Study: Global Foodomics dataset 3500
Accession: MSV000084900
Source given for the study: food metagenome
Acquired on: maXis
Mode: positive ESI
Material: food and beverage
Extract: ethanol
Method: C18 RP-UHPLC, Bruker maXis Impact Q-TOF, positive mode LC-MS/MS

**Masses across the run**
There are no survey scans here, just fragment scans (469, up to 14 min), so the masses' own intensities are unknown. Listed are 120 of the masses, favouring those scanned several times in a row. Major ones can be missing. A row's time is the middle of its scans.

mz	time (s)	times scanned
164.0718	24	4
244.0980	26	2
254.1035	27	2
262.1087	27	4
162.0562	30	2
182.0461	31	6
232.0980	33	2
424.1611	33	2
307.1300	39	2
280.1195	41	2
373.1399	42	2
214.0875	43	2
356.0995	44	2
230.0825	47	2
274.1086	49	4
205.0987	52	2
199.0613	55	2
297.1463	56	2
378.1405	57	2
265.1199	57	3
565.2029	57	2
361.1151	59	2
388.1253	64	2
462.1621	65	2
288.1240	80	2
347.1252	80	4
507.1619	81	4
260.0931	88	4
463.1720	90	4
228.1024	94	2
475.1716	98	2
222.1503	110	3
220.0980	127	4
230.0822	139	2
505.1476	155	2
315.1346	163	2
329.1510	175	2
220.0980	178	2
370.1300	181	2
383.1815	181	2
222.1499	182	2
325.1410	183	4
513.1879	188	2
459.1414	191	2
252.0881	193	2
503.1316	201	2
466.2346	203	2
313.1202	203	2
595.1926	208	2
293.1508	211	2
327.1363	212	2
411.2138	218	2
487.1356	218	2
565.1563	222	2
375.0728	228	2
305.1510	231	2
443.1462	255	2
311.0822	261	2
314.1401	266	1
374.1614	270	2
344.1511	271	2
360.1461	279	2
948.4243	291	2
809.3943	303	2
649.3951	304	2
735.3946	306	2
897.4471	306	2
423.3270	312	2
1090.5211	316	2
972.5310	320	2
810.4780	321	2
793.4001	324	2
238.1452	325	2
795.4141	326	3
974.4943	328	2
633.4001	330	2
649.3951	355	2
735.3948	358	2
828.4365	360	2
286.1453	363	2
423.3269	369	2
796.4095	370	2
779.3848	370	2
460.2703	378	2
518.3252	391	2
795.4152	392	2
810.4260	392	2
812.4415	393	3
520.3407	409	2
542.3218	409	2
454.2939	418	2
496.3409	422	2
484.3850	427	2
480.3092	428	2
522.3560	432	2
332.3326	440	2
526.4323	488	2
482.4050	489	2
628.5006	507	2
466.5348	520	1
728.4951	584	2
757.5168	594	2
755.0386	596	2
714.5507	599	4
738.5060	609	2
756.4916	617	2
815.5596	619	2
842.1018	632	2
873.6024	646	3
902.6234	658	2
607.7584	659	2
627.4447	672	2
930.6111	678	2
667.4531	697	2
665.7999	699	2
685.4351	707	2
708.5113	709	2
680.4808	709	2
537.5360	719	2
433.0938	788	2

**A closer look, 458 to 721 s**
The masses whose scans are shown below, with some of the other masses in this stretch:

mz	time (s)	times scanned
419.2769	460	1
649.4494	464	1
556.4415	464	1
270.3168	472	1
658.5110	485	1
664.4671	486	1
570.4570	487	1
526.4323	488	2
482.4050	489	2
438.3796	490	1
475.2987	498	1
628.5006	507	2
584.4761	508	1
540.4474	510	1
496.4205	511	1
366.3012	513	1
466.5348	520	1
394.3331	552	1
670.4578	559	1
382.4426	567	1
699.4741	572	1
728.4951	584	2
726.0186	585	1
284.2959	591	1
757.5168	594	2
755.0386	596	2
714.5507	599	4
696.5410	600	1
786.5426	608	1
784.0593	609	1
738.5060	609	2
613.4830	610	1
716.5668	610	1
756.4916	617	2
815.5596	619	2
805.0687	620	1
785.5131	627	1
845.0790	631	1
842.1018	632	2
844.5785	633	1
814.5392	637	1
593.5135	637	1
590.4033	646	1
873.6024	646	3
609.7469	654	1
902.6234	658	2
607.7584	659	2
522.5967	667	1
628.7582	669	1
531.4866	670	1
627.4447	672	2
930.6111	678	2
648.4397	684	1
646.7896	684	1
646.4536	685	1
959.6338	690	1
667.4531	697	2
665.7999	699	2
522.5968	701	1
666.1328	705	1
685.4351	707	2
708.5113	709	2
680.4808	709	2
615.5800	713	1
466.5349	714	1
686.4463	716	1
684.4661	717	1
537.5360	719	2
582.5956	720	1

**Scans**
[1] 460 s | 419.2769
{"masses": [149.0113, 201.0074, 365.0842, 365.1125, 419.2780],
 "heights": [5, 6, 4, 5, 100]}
Ion formula probably C23H40NaO5+. This scan alone may not settle the call.

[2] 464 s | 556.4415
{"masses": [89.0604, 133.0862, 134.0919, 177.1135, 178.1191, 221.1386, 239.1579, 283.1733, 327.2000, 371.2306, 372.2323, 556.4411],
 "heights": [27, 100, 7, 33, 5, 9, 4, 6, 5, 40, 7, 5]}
Tentatively Octaethylene glycol monododecyl ether, CCCCCCCCCCCCOCCOCCOCCOCCOCCOCCOCCOCCO or a related isomer (C28H58O9, [M+NH4]+). Likely class: Organooxygen compounds.
Peak assignments:
89.0604 = C4H9O2+
133.0862 = C6H13O3+
177.1135 = C8H17O4+
221.1386 = C10H21O5+
327.2000 = C14H31O8+
371.2306 = C16H35O9+ loss of C12H27N
556.4411 = C28H62NO9+ (precursor)

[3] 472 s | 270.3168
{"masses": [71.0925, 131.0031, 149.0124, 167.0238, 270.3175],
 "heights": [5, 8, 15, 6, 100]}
Ion formula C18H40N+; adduct and structure open. This scan alone may not settle the call.

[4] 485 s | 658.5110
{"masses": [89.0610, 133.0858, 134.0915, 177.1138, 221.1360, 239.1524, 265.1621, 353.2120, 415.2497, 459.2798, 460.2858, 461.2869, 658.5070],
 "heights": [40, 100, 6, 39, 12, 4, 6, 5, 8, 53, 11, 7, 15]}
Ion C33H72NO11+, likely [M+NH4]+ of C33H68O11; structure open.
Peak assignments:
89.0610 = C4H9O2+
133.0858 = C6H13O3+
177.1138 = C8H17O4+
221.1360 = C17H17+
239.1524 = C10H23O6+
265.1621 = C19H21O+
459.2798 = C20H43O11+ loss of C13H29N
Possible structures for C33H68O11 [M+NH4]+ (probability):
CCCCCCCCCCCC(C)OCCOCCOCCOCCOCCOCCOCCOCCOCCOCCO: 0.13
C13-Alcohol-10-ethoxylate, CCCCCCCCCCCCCOCCOCCOCCOCCOCCOCCOCCOCCOCCOCCO: 0.11
none of these: 0.76

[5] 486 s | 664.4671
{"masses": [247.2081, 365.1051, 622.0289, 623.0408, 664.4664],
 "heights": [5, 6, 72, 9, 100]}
Ion formula probably C40H64NaO6+. The selected precursor is its M+1 isotope peak.

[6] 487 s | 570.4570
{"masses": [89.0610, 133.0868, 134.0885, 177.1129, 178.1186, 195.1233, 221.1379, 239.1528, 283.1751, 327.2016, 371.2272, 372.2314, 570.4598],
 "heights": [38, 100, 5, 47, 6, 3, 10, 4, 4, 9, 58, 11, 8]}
Ion C29H64NO9+, likely [M+NH4]+ of C29H60O9; structure open. Likely class: Organooxygen compounds.
Peak assignments:
89.0610 = C4H9O2+
133.0868 = C6H13O3+
177.1129 = C8H17O4+
221.1379 = C10H21O5+
283.1751 = C12H27O7+
327.2016 = C14H31O8+
371.2272 = C16H35O9+ loss of C13H29N
570.4598 = C29H64NO9+ (precursor)
Possible structures for C29H60O9 [M+NH4]+ (probability):
CCCCCCCCCCCC(C)OCCOCCOCCOCCOCCOCCOCCOCCO: 0.26
CCCCCCCCCCCCCOCCOCCOCCOCCOCCOCCOCCOCCO: 0.14
CCCCCCCCCCC(CC)OCCOCCOCCOCCOCCOCCOCCOCCO (in silico): 0.04
CCCCCCC(CCCCCC)OCCOCCOCCOCCOCCOCCOCCOCCO (in silico): 0.03
none of these: 0.53

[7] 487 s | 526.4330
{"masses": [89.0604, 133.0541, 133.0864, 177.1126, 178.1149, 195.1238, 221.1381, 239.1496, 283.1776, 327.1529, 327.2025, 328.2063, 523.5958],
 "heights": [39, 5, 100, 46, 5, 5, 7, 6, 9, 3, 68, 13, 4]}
Ion C27H60NO8+, likely [M+NH4]+ of C27H56O8; structure open. Likely class: Organooxygen compounds.
Peak assignments:
195.1238 = C8H19O5+
239.1496 = C10H23O6+
283.1776 = C12H27O7+
327.2025 = C14H31O8+ loss of C13H29N
Possible structures for C27H56O8 [M+NH4]+ (probability):
CCCCCCCCCCCCCOCCOCCOCCOCCOCCOCCOCCO: 0.19
CCCCCCCCCCCC(C)OCCOCCOCCOCCOCCOCCOCCO (in silico): 0.10
none of these: 0.71

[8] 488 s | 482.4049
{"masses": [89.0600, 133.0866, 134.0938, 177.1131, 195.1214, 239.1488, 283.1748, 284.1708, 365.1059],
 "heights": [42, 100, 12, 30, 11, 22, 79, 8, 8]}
Ion C25H56NO7+, likely [M+NH4]+ of C25H52O7; structure open. Likely class: Organooxygen compounds.
Peak assignments:
239.1488 = C10H23O6+
283.1748 = C12H27O7+ loss of C13H29N
284.1708 = C11H26NO7+ loss of C14H30
Possible structures for C25H52O7 [M+NH4]+ (probability):
CCCCCCCCCCCCCOCCOCCOCCOCCOCCOCCO: 0.24
CCCCCCCCCCCC(C)OCCOCCOCCOCCOCCOCCO (in silico): 0.08
none of these: 0.68

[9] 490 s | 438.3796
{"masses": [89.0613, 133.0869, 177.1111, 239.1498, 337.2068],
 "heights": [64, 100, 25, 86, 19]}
Ion C23H52NO6+, likely [M+NH4]+ of C23H48O6; structure open.
Peak assignments:
239.1498 = C10H23O6+ loss of C13H29N
Possible structures for C23H48O6 [M+NH4]+ (probability):
2-[2-[2-[2-(2-tridecoxyethoxy)ethoxy]ethoxy]ethoxy]ethanol, CCCCCCCCCCCCCOCCOCCOCCOCCOCCO: 0.14
CCCCCCCCCCCC(C)OCCOCCOCCOCCOCCO (in silico): 0.09
CCCCCCCC(CCCCC)OCCOCCOCCOCCOCCO: 0.03
none of these: 0.74

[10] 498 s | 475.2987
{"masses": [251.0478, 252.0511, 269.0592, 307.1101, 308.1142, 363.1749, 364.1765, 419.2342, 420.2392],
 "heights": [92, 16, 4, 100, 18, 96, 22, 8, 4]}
[M+H]+ of C28H43O4P; best candidate, uncertain: bis(2,4-ditert-butylphenyl) hydrogen phosphate, CC(C)(C)c1ccc(OP(=O)(O)Oc2ccc(C(C)(C)C)cc2C(C)(C)C)c(C(C)(C)C)c1. Likely class: Organic phosphoric acids and derivatives.
Peak assignments:
251.0478 = C12H12O4P+
307.1101 = C16H20O4P+ loss of C12H24
363.1749 = C20H28O4P+ loss of C8H16
419.2342 = C24H36O4P+ loss of C4H8
Possible structures for C28H43O4P [M+H]+ (probability):
bis(2,4-ditert-butylphenyl) hydrogen phosphate, CC(C)(C)c1ccc(OP(=O)(O)Oc2ccc(C(C)(C)C)cc2C(C)(C)C)c(C(C)(C)C)c1: 0.58
none of these: 0.42

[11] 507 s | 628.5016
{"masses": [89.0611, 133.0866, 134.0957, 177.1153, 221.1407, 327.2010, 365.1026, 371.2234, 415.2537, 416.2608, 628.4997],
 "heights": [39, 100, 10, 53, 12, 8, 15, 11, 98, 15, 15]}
Ion C32H70NO10+, likely [M+NH4]+ of C32H66O10; structure open.
Peak assignments:
89.0611 = C4H9O2+
133.0866 = C6H13O3+
177.1153 = C8H17O4+
221.1407 = C10H21O5+
415.2537 = C18H39O10+
628.4997 = C32H70NO10+ (precursor)
Possible structures for C32H66O10 [M+NH4]+ (probability):
CCCCCCCCCCCCCCOCCOCCOCCOCCOCCOCCOCCOCCOCCO: 0.28
CCCCCCCCCCCCC(C)OCCOCCOCCOCCOCCOCCOCCOCCOCCO (in silico): 0.04
none of these: 0.68

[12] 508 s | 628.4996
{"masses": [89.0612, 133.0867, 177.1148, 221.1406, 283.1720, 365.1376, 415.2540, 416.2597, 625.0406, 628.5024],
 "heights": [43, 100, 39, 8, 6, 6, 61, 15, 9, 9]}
Ion C32H70NO10+, likely [M+NH4]+ of C32H66O10; structure open.
Peak assignments:
89.0612 = C4H9O2+
133.0867 = C6H13O3+
177.1148 = C8H17O4+
221.1406 = C10H21O5+
283.1720 = C19H23O2+
415.2540 = C18H39O10+
628.5024 = C32H70NO10+ (precursor)
Possible structures for C32H66O10 [M+NH4]+ (probability):
CCCCCCCCCCCCCCOCCOCCOCCOCCOCCOCCOCCOCCOCCO: 0.29
CCCCCCCCCCCCC(C)OCCOCCOCCOCCOCCOCCOCCOCCOCCO (in silico): 0.04
none of these: 0.67

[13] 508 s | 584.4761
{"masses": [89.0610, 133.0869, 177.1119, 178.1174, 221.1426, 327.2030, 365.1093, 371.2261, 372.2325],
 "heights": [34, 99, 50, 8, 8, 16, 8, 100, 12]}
Tentatively CCCCCCCCCCCCCCOCCOCCOCCOCCOCCOCCOCCOCCO or a related isomer (C30H62O9, [M+NH4]+).
Peak assignments:
89.0610 = C4H9O2+
133.0869 = C6H13O3+
177.1119 = C8H17O4+
327.2030 = C14H31O8+
371.2261 = C16H35O9+

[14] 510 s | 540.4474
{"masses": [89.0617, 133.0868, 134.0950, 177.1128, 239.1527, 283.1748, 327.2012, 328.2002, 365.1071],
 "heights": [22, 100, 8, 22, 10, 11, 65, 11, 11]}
Ion C28H62NO8+, likely [M+NH4]+ of C28H58O8; structure open.
Peak assignments:
239.1527 = C10H23O6+
327.2012 = C14H31O8+
328.2002 = C13H30NO8+
Possible structures for C28H58O8 [M+NH4]+ (probability):
CCCCCCCCCCCCCCOCCOCCOCCOCCOCCOCCOCCO: 0.51
CCCCCCCCCCCCC(C)OCCOCCOCCOCCOCCOCCOCCO (in silico): 0.03
none of these: 0.46

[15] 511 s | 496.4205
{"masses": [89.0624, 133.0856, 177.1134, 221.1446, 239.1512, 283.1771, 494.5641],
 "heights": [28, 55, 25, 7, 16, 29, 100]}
Ion C26H58NO7+, likely [M+NH4]+ of C26H54O7; structure open.

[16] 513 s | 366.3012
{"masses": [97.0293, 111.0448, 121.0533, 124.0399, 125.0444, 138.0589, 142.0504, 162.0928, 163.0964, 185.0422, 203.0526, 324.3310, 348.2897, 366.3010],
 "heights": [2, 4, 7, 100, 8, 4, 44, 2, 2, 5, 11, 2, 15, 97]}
Ion C22H40NO3+, likely [M+H]+ of C22H39NO3; structure open.
Peak assignments:
124.0399 = C6H6NO2+
142.0504 = C6H8NO3+
348.2897 = C22H38NO2+ loss of H2O
366.3010 = C22H40NO3+ (precursor)

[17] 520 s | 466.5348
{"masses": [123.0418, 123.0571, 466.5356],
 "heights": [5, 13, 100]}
Ion formula probably C32H68N+. This scan alone may not settle the call.

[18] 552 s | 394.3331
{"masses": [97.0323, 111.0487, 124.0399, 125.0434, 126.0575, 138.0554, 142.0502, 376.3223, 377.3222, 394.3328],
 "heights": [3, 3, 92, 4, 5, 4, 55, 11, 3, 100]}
Ion formula probably C24H44NO3+.
Peak assignments:
124.0399 = C6H6NO2+
126.0575 = C6H8NO2+
138.0554 = C7H8NO2+
142.0502 = C6H8NO3+
376.3223 = C24H42NO2+ loss of H2O
394.3328 = C24H44NO3+ (precursor)

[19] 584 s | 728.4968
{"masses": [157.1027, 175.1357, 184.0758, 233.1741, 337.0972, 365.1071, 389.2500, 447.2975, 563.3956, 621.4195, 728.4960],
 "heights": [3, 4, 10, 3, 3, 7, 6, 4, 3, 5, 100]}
Ion formula probably C39H71NO9P+. This scan alone may not settle the call.
Peak assignments:
157.1027 = C12H13+
175.1357 = C9H19O3+
233.1741 = C12H25O4+
621.4195 = C32H62O9P+ loss of C7H9N
728.4960 = C39H71NO9P+ (precursor)

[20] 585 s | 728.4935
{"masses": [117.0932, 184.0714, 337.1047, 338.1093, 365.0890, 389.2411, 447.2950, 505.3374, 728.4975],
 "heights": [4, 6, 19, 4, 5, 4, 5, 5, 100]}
Ion formula probably C39H71NO9P+. This scan alone may not settle the call.

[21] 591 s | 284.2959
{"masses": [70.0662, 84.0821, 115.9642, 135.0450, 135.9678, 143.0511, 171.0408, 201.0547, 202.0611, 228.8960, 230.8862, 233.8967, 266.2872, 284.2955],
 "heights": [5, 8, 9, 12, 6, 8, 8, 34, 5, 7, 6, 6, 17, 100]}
Ion formula probably C18H38NO+.

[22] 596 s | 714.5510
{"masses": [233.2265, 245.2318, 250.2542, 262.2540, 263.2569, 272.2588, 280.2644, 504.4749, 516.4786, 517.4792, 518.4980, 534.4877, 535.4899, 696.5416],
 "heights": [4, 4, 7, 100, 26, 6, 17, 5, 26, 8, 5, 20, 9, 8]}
Tentatively the lipid HexCer 34:2;O3 (C40H75NO9, [M+H]+).
Peak assignments:
233.2265 = C17H29+
250.2542 = C17H32N+
262.2540 = C18H32N+
272.2588 = C16H34NO2+
280.2644 = C18H34NO+
516.4786 = C34H62NO2+ loss of C6H14O7
518.4980 = C34H64NO2+ loss of C6H12O7
534.4877 = C34H64NO3+ loss of C6H12O6
696.5416 = C40H74NO8+ loss of H2O

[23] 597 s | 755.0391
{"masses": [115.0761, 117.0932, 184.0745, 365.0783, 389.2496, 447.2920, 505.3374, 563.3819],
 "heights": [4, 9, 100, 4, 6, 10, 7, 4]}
Formula candidates: C32H19O22+ 0.12. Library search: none.

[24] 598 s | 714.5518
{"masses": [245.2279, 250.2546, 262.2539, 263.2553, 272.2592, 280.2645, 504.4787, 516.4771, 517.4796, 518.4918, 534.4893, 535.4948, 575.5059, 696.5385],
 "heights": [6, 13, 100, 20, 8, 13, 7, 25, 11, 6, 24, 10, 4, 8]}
Tentatively the lipid HexCer 34:2;O3 (C40H75NO9, [M+H]+).
Peak assignments:
245.2279 = C18H29+
250.2546 = C17H32N+
262.2539 = C18H32N+
272.2592 = C16H34NO2+
280.2645 = C18H34NO+
504.4787 = C33H62NO2+
516.4771 = C34H62NO2+ loss of C6H14O7
518.4918 = C34H64NO2+ loss of C6H12O7
534.4893 = C34H64NO3+ loss of C6H12O6
575.5059 = C37H67O4+ loss of C3H9NO5
696.5385 = C40H74NO8+ loss of H2O

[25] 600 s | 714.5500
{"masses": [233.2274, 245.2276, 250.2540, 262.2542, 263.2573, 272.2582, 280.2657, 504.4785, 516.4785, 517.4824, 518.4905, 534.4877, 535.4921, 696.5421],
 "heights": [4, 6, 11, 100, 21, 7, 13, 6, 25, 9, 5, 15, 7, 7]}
Tentatively the lipid HexCer 34:2;O3 (C40H75NO9, [M+H]+).
Peak assignments:
233.2274 = C17H29+
245.2276 = C18H29+
250.2540 = C17H32N+
262.2542 = C18H32N+
272.2582 = C16H34NO2+
280.2657 = C18H34NO+
504.4785 = C33H62NO2+
516.4785 = C34H62NO2+ loss of C6H14O7
534.4877 = C34H64NO3+ loss of C6H12O6
696.5421 = C40H74NO8+ loss of H2O

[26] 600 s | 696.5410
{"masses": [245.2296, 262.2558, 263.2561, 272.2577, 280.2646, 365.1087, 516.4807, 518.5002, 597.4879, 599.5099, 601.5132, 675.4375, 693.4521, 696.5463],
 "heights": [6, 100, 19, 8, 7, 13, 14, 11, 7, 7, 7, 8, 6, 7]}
Appears at about the same time as scan 22, and together they fit one molecule, C40H75NO9, as [M+H]+ there and [M+H-H2O]+ here. So this ion is probably C40H74NO8+.
Peak assignments:
245.2296 = C18H29+
262.2558 = C18H32N+
272.2577 = C16H34NO2+
280.2646 = C18H34NO+
516.4807 = C34H62NO2+ loss of C6H12O6
518.5002 = C34H64NO2+ loss of C6H10O6
597.4879 = C39H65O4+
599.5099 = C39H67O4+
601.5132 = C35H69O7+ loss of C5H5NO
696.5463 = C40H74NO8+ (precursor)

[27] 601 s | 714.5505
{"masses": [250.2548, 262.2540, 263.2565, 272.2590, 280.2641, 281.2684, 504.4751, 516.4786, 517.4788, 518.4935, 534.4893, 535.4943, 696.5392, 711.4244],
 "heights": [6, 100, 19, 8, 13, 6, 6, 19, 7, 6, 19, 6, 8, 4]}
Tentatively the lipid HexCer 34:2;O3 (C40H75NO9, [M+H]+).
Peak assignments:
250.2548 = C17H32N+
262.2540 = C18H32N+
272.2590 = C16H34NO2+
280.2641 = C18H34NO+
516.4786 = C34H62NO2+ loss of C6H14O7
517.4788 = C38H61+
518.4935 = C34H64NO2+ loss of C6H12O7
534.4893 = C34H64NO3+ loss of C6H12O6
696.5392 = C40H74NO8+ loss of H2O

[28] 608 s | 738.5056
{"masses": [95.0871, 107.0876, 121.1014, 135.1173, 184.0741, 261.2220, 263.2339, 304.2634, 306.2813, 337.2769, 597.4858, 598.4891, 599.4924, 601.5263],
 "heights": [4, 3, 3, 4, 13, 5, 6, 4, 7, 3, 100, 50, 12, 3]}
Ion formula C41H73NO8P+; adduct and structure open.
Peak assignments:
184.0741 = C5H15NO4P+
261.2220 = C18H29O+
306.2813 = C20H36NO+

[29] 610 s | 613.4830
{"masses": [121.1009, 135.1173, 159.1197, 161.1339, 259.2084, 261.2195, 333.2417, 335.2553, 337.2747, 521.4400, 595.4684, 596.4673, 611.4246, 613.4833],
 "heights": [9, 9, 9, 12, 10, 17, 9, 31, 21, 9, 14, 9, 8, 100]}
Ion formula C39H65O5+; adduct and structure open. Likely class: Glycerolipids.
Peak assignments:
121.1009 = C9H13+
135.1173 = C10H15+
159.1197 = C12H15+
161.1339 = C12H17+
259.2084 = C18H27O+
333.2417 = C21H33O3+
337.2747 = C21H37O3+
521.4400 = C36H57O2+ loss of C3H8O3
613.4833 = C39H65O5+ (precursor)

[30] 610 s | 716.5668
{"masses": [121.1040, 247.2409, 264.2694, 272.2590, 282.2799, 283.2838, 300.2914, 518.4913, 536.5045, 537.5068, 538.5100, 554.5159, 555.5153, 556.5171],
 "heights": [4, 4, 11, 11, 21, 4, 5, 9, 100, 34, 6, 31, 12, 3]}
Ion C40H78NO9+, likely [M+H]+ of C40H77NO9; structure open. Likely class: Sphingolipids.
Peak assignments:
264.2694 = C18H34N+
272.2590 = C16H34NO2+
282.2799 = C18H36NO+
300.2914 = C18H38NO2+
536.5045 = C34H66NO3+ loss of C6H12O6
554.5159 = C34H68NO4+ loss of C6H10O5
555.5153 = C38H67O2+

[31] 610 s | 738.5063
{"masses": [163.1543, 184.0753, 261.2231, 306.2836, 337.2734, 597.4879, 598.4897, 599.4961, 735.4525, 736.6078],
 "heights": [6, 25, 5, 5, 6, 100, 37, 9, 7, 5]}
Ion formula C41H73NO8P+; adduct and structure open.

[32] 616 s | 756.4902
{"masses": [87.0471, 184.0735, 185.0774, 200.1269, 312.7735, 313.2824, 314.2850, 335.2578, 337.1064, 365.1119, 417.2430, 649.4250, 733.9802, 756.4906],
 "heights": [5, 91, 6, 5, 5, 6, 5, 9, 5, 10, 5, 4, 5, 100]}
Tentatively the lipid PS 34:4 (C40H70NO10P, [M+H]+). This scan alone may not settle the call.
Peak assignments:
184.0735 = C5H15NO4P+
314.2850 = C22H36N+
335.2578 = C21H35O3+
417.2430 = C21H38O6P+
649.4250 = C37H62O7P+ loss of C3H9NO3
756.4906 = C40H71NO10P+ (precursor)

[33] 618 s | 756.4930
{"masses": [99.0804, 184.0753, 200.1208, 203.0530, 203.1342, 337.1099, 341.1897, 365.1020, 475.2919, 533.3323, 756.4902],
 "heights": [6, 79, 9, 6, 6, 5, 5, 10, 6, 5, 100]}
Tentatively the lipid PS 34:4 (C40H70NO10P, [M+H]+). This scan alone may not settle the call.
Peak assignments:
99.0804 = C6H11O+
756.4902 = C40H71NO10P+ (precursor)

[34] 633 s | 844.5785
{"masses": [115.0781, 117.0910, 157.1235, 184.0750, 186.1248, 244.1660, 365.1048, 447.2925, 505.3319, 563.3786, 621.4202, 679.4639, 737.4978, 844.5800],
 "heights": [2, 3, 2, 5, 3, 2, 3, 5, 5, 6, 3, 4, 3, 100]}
Ion formula probably C47H84NNaO8P+. This ion alone may not settle the call.
Peak assignments:
115.0781 = C6H11O2+
117.0910 = C6H13O2+
157.1235 = C9H17O2+
186.1248 = C11H17NNa+
844.5800 = C47H84NNaO8P+ (precursor)

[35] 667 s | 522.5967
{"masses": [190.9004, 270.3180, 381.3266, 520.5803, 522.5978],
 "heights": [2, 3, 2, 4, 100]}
Ion formula probably C36H76N+.

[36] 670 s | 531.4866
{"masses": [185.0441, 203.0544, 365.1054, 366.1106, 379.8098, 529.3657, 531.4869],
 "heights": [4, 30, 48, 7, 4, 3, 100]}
Ion formula C32H64N2NaO2+; adduct and structure open. This ion alone may not settle the call.

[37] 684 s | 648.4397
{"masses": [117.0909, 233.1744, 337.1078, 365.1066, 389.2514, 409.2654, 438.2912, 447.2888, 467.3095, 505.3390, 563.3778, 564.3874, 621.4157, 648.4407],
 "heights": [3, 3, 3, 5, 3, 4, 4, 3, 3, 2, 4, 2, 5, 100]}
Ion formula probably C39H63NNaO3S+. This scan alone may not settle the call.
Peak assignments:
117.0909 = C6H13O2+
648.4407 = C39H63NNaO3S+ (precursor)

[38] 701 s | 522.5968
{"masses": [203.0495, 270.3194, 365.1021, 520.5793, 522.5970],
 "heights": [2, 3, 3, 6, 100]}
Ion formula probably C36H76N+.

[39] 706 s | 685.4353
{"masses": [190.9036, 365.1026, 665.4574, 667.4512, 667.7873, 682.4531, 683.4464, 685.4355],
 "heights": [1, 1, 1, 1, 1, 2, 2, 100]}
Ion formula probably C42H63NaO4P+. This ion alone may not settle the call.

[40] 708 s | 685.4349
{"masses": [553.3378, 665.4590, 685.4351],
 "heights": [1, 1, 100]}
Ion formula probably C42H63NaO4P+. This ion alone may not settle the call.

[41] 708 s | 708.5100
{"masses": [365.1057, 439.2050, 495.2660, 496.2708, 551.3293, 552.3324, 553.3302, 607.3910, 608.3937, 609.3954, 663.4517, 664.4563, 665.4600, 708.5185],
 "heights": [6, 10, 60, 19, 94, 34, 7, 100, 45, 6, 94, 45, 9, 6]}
Precursor loses C2H7N to 663.4517. Formula candidates: C40H70NO9+ 0.21. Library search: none.

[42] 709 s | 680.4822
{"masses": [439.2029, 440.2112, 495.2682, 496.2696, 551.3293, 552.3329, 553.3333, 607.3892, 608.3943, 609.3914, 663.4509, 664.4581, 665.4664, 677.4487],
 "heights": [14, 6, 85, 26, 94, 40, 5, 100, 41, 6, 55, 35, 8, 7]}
Ion formula probably C42H67NO4P+.
Peak assignments:
439.2029 = C26H32O4P+
495.2682 = C30H40O4P+ loss of C12H27N
551.3293 = C34H48O4P+ loss of C8H19N
607.3892 = C38H56O4P+ loss of C4H11N
663.4509 = C42H64O4P+ loss of NH3
664.4581 = C41H63NO4P+ loss of CH4

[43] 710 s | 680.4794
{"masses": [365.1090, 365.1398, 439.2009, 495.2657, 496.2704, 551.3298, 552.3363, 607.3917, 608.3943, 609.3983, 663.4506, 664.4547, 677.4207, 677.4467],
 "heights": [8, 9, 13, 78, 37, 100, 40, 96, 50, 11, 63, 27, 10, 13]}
Ion formula probably C42H67NO4P+.
Peak assignments:
495.2657 = C30H40O4P+ loss of C12H27N
551.3298 = C34H48O4P+ loss of C8H19N
607.3917 = C38H56O4P+ loss of C4H11N
608.3943 = C37H55NO4P+ loss of C5H12

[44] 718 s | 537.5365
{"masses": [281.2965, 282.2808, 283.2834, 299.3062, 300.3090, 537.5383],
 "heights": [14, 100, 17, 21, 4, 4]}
Tentatively N-[2-(hexadecanoylamino)ethyl]hexadecanamide, CCCCCCCCCCCCCCCC(=O)NCCNC(=O)CCCCCCCCCCCCCCC or a related isomer (C34H68N2O2, [M+H]+).
Peak assignments:
281.2965 = C18H37N2+
282.2808 = C18H36NO+
299.3062 = C18H39N2O+
537.5383 = C34H69N2O2+ (precursor)

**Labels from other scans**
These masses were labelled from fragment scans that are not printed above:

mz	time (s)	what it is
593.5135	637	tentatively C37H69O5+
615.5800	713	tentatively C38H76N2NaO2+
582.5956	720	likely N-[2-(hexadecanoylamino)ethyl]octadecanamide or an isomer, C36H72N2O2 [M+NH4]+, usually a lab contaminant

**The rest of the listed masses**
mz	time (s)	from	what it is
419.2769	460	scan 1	tentatively C23H40NaO5+
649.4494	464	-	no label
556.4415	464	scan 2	tentatively Octaethylene glycol monododecyl ether or an isomer, C28H58O9 [M+NH4]+, usually a lab contaminant
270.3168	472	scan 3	probably C18H40N+
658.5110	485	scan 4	probably C33H68O11 [M+NH4]+
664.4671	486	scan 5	perhaps an isotope peak of C40H64NaO6+
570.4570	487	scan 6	probably C29H60O9 [M+NH4]+
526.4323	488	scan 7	probably C27H56O8 [M+NH4]+
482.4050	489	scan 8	probably C25H52O7 [M+NH4]+
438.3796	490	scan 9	probably C23H48O6 [M+NH4]+
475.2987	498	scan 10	tentatively bis(2,4-ditert-butylphenyl) hydrogen phosphate, C28H43O4P [M+H]+, usually a lab contaminant
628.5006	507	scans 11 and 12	probably C32H66O10 [M+NH4]+
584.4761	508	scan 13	tentatively CCCCCCCCCCCCCCOCCOCCOCCOCCOCCOCCOCCOCCO or an isomer, C30H62O9 [M+NH4]+, usually a lab contaminant
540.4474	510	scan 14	probably C28H58O8 [M+NH4]+
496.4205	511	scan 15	probably C26H54O7 [M+NH4]+
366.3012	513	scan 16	probably C22H39NO3 [M+H]+
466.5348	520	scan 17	tentatively C32H68N+
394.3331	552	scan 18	tentatively C24H44NO3+
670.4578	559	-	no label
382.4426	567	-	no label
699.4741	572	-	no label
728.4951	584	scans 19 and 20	tentatively C39H71NO9P+
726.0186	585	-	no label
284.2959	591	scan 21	tentatively C18H38NO+
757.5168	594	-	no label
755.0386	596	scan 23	no label
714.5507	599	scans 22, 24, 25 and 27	tentatively HexCer 34:2;O3, C40H75NO9 [M+H]+
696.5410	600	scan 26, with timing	probably [M+H-H2O]+ of the molecule that gives 714.5507 (tentatively HexCer 34:2;O3)
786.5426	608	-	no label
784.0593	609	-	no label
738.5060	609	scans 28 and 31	C41H73NO8P+
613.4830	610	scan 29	C39H65O5+
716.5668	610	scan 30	probably C40H77NO9 [M+H]+
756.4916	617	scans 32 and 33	tentatively PS 34:4, C40H70NO10P [M+H]+
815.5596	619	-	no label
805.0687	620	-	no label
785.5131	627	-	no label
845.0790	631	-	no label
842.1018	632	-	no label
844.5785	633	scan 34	tentatively C47H84NNaO8P+
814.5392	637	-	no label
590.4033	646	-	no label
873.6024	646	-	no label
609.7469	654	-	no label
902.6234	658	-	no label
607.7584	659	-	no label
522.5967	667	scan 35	tentatively C36H76N+
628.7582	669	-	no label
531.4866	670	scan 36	probably C32H64N2NaO2+
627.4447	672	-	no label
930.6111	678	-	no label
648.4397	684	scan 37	tentatively C39H63NNaO3S+
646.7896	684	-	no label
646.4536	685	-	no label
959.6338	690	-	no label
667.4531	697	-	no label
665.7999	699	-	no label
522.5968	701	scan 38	tentatively C36H76N+
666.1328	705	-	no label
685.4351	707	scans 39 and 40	tentatively C42H63NaO4P+
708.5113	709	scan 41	no label
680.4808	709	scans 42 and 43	tentatively C42H67NO4P+
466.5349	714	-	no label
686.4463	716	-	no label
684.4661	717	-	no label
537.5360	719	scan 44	tentatively N-[2-(hexadecanoylamino)ethyl]hexadecanamide or an isomer, C34H68N2O2 [M+H]+, usually a lab contaminant

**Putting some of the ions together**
- At 599 s, 2 masses probably come from one molecule, tentatively HexCer 34:2;O3 (C40H75NO9): 714.5507 [M+H]+ and 696.5410 [M+H-H2O]+.